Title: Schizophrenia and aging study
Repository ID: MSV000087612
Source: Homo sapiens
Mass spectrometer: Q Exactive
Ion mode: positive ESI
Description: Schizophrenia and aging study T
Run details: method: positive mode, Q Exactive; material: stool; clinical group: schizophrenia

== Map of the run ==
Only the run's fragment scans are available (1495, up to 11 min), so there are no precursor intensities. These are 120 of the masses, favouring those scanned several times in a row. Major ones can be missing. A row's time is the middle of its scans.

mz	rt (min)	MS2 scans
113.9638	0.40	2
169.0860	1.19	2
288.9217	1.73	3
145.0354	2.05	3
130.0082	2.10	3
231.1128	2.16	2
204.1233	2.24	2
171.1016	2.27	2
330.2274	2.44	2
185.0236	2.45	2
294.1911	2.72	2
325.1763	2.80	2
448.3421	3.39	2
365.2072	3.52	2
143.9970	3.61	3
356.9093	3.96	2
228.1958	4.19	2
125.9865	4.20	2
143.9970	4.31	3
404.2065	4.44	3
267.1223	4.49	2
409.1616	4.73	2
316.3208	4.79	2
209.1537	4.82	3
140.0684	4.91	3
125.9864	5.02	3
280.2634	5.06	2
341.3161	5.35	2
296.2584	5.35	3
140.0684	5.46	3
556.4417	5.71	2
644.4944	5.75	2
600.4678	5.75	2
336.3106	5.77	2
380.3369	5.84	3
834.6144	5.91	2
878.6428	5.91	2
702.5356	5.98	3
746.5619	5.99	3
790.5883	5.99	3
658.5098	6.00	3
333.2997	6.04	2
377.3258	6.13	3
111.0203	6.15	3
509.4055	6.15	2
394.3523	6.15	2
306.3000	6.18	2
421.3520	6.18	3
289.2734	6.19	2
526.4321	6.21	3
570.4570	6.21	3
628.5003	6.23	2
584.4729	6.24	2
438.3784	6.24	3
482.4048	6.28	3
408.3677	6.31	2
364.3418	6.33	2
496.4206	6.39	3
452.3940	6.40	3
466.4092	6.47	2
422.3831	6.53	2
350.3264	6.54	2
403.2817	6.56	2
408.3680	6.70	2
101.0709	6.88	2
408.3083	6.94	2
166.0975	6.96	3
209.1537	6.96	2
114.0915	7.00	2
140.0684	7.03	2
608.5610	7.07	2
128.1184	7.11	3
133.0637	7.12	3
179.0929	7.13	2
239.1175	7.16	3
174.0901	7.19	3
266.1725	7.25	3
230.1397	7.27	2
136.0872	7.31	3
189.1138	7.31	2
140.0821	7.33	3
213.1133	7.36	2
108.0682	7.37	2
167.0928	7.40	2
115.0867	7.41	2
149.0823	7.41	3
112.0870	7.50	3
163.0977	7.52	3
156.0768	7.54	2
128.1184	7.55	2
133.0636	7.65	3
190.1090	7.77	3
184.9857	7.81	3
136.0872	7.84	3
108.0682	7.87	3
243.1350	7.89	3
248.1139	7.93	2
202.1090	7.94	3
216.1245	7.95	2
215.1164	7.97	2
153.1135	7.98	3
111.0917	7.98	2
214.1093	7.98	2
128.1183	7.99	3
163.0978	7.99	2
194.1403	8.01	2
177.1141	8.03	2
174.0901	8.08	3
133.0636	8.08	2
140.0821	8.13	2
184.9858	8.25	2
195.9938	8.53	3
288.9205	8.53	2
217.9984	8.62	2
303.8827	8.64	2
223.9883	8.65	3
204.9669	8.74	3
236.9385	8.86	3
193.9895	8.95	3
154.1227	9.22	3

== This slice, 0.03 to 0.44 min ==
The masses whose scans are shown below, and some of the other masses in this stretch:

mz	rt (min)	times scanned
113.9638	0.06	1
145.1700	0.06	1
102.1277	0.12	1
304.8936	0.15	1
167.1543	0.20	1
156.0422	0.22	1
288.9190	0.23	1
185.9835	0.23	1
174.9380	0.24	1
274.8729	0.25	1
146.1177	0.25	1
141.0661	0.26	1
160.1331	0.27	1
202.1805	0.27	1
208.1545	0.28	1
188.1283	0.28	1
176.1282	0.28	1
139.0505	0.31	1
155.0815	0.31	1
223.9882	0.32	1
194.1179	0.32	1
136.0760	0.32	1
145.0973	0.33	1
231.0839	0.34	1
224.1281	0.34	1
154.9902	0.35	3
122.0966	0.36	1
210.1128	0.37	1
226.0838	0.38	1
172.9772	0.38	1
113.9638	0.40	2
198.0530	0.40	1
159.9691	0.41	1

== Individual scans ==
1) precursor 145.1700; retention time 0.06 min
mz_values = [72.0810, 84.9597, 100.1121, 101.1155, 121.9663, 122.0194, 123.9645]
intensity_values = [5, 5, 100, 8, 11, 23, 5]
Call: Likely formula C8H20N2 ([M+H]+, ion C8H21N2+). Confidence 0.92.
Candidates for C8H20N2 [M+H]+, with the chance of each: N,N'-diethylbutane-1,4-diamine, CCNCCCCNCC, p=0.17 | other, p=0.83
Peak assignments: 72.0810: C4H10N+ (loss of C4H11N) | 100.1121: C6H14N+ (loss of C2H7N)

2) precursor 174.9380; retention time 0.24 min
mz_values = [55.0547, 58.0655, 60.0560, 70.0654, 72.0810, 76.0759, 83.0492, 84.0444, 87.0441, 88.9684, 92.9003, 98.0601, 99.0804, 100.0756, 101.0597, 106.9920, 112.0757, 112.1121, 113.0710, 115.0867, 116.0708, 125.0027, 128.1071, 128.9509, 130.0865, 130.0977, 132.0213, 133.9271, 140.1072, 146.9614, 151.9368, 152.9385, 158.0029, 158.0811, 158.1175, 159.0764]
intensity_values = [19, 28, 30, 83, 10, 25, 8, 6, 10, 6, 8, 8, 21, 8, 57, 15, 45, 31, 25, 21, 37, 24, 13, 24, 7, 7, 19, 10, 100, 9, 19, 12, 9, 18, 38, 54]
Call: No formula scored well. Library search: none.

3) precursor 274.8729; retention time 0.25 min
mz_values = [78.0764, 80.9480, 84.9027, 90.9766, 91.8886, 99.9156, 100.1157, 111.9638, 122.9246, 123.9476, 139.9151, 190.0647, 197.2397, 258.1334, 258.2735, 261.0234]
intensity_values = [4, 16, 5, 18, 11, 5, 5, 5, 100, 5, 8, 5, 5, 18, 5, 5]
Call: Reads as inorganic or metal-containing ion. Confidence 0.65.

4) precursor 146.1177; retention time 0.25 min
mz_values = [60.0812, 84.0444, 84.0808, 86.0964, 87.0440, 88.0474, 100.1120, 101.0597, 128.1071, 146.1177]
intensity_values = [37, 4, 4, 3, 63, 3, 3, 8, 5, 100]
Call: The ion is C7H16NO2+. Confidence 1.00.
Peak assignments: 60.0812: C3H10N+ (loss of C4H6O2) | 84.0444: C4H6NO+ | 84.0808: C5H10N+ (loss of C2H6O2) | 86.0964: C5H12N+ (loss of C2H4O2) | 87.0440: C4H7O2+ (loss of C3H9N) | 100.1120: C6H14N+ (loss of CH2O2) | 101.0597: C5H9O2+ (loss of C2H7N) | 128.1071: C7H14NO+ (loss of H2O) | 146.1177: C7H16NO2+ (precursor)

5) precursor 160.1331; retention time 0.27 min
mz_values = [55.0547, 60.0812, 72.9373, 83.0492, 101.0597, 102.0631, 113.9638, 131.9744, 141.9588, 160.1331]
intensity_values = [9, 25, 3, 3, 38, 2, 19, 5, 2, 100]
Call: The ion is C8H18NO2+. Confidence 1.00.
Peak assignments: 55.0547: C4H7+ | 60.0812: C3H10N+ | 83.0492: C5H7O+ | 101.0597: C5H9O2+ (loss of C3H9N) | 160.1331: C8H18NO2+ (precursor)

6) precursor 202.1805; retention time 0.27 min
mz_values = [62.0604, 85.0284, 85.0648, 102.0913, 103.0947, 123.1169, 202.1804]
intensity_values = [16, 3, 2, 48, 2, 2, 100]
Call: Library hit: 4-Hydroxy-1-(2-hydroxyethyl)-2,2,6,6-tetramethylpiperidine; C11H23NO2; [M+H]+; CC1(C)CC(O)CC(C)(C)N1CCO.
Peak assignments: 62.0604: C2H8NO+ | 85.0648: C5H9O+ | 102.0913: C5H12NO+ | 123.1169: C9H15+ | 202.1804: C11H24NO2+ (precursor)

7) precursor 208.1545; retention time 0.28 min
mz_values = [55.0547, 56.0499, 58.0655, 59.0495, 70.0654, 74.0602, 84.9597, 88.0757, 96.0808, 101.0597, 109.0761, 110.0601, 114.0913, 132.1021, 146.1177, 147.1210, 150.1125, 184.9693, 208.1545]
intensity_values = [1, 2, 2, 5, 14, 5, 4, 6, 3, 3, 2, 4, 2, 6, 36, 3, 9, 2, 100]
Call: The ion is C9H22NO4+. Confidence 1.00.
Candidates for C9H22NO4 [M]+, with the chance of each: tris(2-hydroxyethyl)-(2-hydroxypropyl)azanium, CC(O)C[N+](CCO)(CCO)CCO, p=0.19 | other, p=0.81
Peak assignments: 55.0547: C4H7+ | 56.0499: C3H6N+ | 58.0655: C3H8N+ | 59.0495: C3H7O+ | 70.0654: C4H8N+ | 74.0602: C3H8NO+ | 88.0757: C4H10NO+ | 96.0808: C6H10N+ | 101.0597: C5H9O2+ | 110.0601: C6H8NO+ | 114.0913: C6H12NO+ | 132.1021: C6H14NO2+ (loss of C3H8O2) | 146.1177: C7H16NO2+ (loss of C2H6O2) | 150.1125: C6H16NO3+ (loss of C3H6O) | 208.1545: C9H22NO4+ (precursor)

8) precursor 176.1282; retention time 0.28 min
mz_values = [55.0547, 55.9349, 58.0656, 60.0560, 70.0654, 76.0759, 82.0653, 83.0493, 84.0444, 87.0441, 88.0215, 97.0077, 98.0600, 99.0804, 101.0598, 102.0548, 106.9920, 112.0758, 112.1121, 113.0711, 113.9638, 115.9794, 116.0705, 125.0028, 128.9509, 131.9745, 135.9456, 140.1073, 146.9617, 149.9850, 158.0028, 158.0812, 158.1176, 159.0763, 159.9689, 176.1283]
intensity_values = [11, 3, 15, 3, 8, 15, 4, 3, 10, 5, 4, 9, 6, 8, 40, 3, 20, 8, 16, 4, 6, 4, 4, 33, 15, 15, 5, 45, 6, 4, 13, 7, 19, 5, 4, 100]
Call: Likely formula C8H17NO3 ([M+H]+, ion C8H18NO3+). Confidence 0.97.
Candidates for C8H17NO3 [M+H]+, with the chance of each: 5-(2-hydroxypropylamino)pentanoic acid, CC(O)CNCCCCC(=O)O, p=0.26 | 5-(3-hydroxypropylamino)pentanoic acid, O=C(O)CCCCNCCCO, p=0.07 | other, p=0.67
Peak assignments: 55.0547: C4H7+ | 58.0656: C3H8N+ | 70.0654: C4H8N+ | 76.0759: C3H10NO+ | 82.0653: C5H8N+ | 83.0493: C5H7O+ | 84.0444: C4H6NO+ | 87.0441: C4H7O2+ (loss of C4H11NO) | 98.0600: C5H8NO+ | 99.0804: C6H11O+ (loss of C2H7NO2) | 101.0598: C5H9O2+ (loss of C3H9NO) | 102.0548: C4H8NO2+ (loss of C4H10O) | 112.0758: C6H10NO+ | 112.1121: C7H14N+ (loss of CH2O2 + H2O) | 116.0705: C5H10NO2+ (loss of C3H8O) | 140.1073: C8H14NO+ (loss of 2 H2O) | 158.1176: C8H16NO2+ (loss of H2O) | 176.1283: C8H18NO3+ (precursor)

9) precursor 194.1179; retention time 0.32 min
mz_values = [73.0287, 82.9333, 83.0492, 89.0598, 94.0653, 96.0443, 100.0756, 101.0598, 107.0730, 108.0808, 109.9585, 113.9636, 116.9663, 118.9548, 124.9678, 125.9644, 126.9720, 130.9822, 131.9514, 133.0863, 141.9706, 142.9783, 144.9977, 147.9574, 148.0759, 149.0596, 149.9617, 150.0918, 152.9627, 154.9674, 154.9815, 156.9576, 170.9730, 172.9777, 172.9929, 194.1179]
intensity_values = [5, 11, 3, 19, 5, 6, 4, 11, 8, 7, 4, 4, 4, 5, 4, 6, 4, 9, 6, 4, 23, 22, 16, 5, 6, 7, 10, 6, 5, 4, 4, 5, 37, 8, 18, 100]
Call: Best ion formula, uncertain: C11H16NO2+. A better scan would help confirm this.

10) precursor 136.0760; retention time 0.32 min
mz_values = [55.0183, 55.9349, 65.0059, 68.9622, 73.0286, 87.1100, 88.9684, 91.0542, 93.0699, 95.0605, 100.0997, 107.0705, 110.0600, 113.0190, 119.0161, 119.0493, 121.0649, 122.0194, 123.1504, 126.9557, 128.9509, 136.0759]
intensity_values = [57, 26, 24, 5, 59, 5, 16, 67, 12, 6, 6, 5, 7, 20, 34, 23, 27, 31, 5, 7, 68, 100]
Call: The ion is C8H10NO+. A better scan would help confirm this.

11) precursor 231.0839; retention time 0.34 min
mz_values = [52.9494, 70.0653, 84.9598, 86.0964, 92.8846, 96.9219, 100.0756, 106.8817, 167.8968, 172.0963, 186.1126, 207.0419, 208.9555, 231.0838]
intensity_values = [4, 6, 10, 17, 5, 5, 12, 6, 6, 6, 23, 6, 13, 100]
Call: Low-mass fragments fit 100.0756 C5H10NO+, 70.0653 C4H8N+. No formula scored well. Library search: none.

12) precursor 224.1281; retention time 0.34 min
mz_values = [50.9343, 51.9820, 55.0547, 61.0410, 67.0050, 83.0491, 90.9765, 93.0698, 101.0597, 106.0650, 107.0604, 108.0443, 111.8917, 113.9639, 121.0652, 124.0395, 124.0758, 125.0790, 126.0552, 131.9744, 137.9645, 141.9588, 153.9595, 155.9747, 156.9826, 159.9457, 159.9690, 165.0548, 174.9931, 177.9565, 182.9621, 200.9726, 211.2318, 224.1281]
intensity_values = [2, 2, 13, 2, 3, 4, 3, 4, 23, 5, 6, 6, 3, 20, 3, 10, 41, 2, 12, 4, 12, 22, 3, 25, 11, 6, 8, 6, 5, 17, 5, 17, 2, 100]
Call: The ion is C12H18NO3+.

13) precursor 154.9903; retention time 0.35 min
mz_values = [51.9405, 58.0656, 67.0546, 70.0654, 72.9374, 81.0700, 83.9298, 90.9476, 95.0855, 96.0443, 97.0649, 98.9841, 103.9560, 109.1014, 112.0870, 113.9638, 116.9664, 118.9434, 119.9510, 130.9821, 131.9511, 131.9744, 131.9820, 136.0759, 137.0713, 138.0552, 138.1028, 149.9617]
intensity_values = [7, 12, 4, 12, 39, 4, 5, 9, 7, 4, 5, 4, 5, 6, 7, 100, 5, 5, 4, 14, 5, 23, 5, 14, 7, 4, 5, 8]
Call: Reads as inorganic or metal-containing ion. Confidence 0.80.

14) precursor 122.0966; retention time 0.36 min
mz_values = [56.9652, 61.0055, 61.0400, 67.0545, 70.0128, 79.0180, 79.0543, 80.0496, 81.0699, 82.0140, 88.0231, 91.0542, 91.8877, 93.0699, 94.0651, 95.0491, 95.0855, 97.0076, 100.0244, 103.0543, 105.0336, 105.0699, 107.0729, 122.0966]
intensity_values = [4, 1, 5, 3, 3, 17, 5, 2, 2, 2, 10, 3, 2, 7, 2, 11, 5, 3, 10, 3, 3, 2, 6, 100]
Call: The ion is C8H12N+. A better scan would help confirm this.

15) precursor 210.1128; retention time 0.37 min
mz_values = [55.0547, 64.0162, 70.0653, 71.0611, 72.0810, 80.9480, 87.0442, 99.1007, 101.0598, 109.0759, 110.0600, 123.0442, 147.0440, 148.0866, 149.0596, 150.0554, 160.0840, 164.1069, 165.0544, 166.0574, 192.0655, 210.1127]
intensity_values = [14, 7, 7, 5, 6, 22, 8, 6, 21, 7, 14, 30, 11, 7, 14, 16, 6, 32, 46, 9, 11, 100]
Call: Likely formula C11H15NO3 ([M+H]+, ion C11H16NO3+). Confidence 0.82. Likely class: Carboxylic acids and derivatives.
Peak assignments: 55.0547: C4H7+ | 70.0653: C4H8N+ | 72.0810: C4H10N+ | 87.0442: C4H7O2+ | 101.0598: C5H9O2+ | 110.0600: C6H8NO+ | 123.0442: C7H7O2+ (loss of C4H9NO) | 147.0440: C9H7O2+ | 149.0596: C9H9O2+ (loss of C2H7NO) | 150.0554: C8H8NO2+ (loss of C3H8O) | 164.1069: C10H14NO+ (loss of CH2O2) | 165.0544: C9H9O3+ (loss of C2H7N) | 210.1127: C11H16NO3+ (precursor)

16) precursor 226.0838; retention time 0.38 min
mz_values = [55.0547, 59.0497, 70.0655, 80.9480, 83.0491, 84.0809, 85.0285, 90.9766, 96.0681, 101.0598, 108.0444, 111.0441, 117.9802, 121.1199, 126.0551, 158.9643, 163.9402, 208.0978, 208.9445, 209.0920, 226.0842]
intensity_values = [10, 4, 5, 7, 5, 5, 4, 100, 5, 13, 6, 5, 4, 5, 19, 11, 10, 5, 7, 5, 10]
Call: The ion is C12H13NNaO2+. Another ion of the same compound would help confirm this. Much of the strong signal is not assigned to this ion.

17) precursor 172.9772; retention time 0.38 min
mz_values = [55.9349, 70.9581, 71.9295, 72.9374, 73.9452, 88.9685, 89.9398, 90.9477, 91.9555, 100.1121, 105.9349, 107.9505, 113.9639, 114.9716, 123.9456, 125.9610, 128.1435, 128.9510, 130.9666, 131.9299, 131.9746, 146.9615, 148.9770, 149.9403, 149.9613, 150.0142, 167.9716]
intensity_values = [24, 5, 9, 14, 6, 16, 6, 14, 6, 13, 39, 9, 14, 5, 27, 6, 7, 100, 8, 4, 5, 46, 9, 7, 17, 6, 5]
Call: Reads as inorganic or metal-containing ion. Confidence 0.80.

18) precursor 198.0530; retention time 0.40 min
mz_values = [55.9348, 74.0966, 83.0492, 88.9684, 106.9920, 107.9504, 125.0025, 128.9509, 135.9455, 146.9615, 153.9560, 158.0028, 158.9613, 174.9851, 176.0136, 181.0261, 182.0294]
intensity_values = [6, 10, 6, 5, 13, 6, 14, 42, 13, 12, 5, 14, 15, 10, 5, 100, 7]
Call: Best ion formula, uncertain: C10H9NNaO2+. Another ion of the same compound would help confirm this. Much of the strong signal is not assigned to this ion.

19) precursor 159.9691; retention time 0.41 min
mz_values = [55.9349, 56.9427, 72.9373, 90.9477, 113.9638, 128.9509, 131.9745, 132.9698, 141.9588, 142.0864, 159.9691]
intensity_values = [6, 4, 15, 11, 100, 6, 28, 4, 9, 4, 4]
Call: Reads as inorganic or metal-containing ion. Confidence 0.80.

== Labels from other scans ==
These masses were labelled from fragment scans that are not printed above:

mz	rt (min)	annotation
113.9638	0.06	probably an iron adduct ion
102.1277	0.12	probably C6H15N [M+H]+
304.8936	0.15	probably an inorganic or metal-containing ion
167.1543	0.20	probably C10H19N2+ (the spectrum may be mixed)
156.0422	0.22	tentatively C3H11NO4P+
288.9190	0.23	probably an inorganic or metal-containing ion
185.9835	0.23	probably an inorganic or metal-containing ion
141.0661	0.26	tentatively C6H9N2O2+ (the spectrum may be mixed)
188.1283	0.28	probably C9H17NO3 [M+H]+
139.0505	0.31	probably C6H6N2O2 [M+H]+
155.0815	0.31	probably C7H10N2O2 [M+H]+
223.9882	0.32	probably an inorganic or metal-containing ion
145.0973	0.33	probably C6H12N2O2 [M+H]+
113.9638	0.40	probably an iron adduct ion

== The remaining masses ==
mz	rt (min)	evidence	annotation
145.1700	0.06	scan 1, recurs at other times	probably C8H20N2 [M+H]+ (perhaps background, or a peak's tail)
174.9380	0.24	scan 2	not assigned
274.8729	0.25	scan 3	probably an inorganic or metal-containing ion
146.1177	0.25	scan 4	C7H16NO2+
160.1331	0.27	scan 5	C8H18NO2+
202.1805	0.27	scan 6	putatively 4-Hydroxy-1-(2-hydroxyethyl)-2,2,6,6-tetramethylpiperidine, C11H23NO2 [M+H]+, usually a lab contaminant
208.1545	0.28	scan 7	C9H22NO4+
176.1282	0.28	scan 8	probably C8H17NO3 [M+H]+
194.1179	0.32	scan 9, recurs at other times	tentatively C11H16NO2+ (perhaps background, or a peak's tail)
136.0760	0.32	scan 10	probably C8H10NO+
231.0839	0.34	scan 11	not assigned
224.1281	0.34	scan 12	probably C12H18NO3+
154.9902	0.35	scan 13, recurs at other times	probably an inorganic or metal-containing ion (perhaps background, or a peak's tail)
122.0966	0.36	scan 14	probably C8H12N+
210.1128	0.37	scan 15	probably C11H15NO3 [M+H]+
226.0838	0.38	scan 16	probably C12H13NNaO2+ (the spectrum may be mixed)
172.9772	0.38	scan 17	probably an inorganic or metal-containing ion
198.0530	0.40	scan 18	tentatively C10H9NNaO2+ (the spectrum may be mixed)
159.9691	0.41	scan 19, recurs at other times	probably an inorganic or metal-containing ion (perhaps background, or a peak's tail)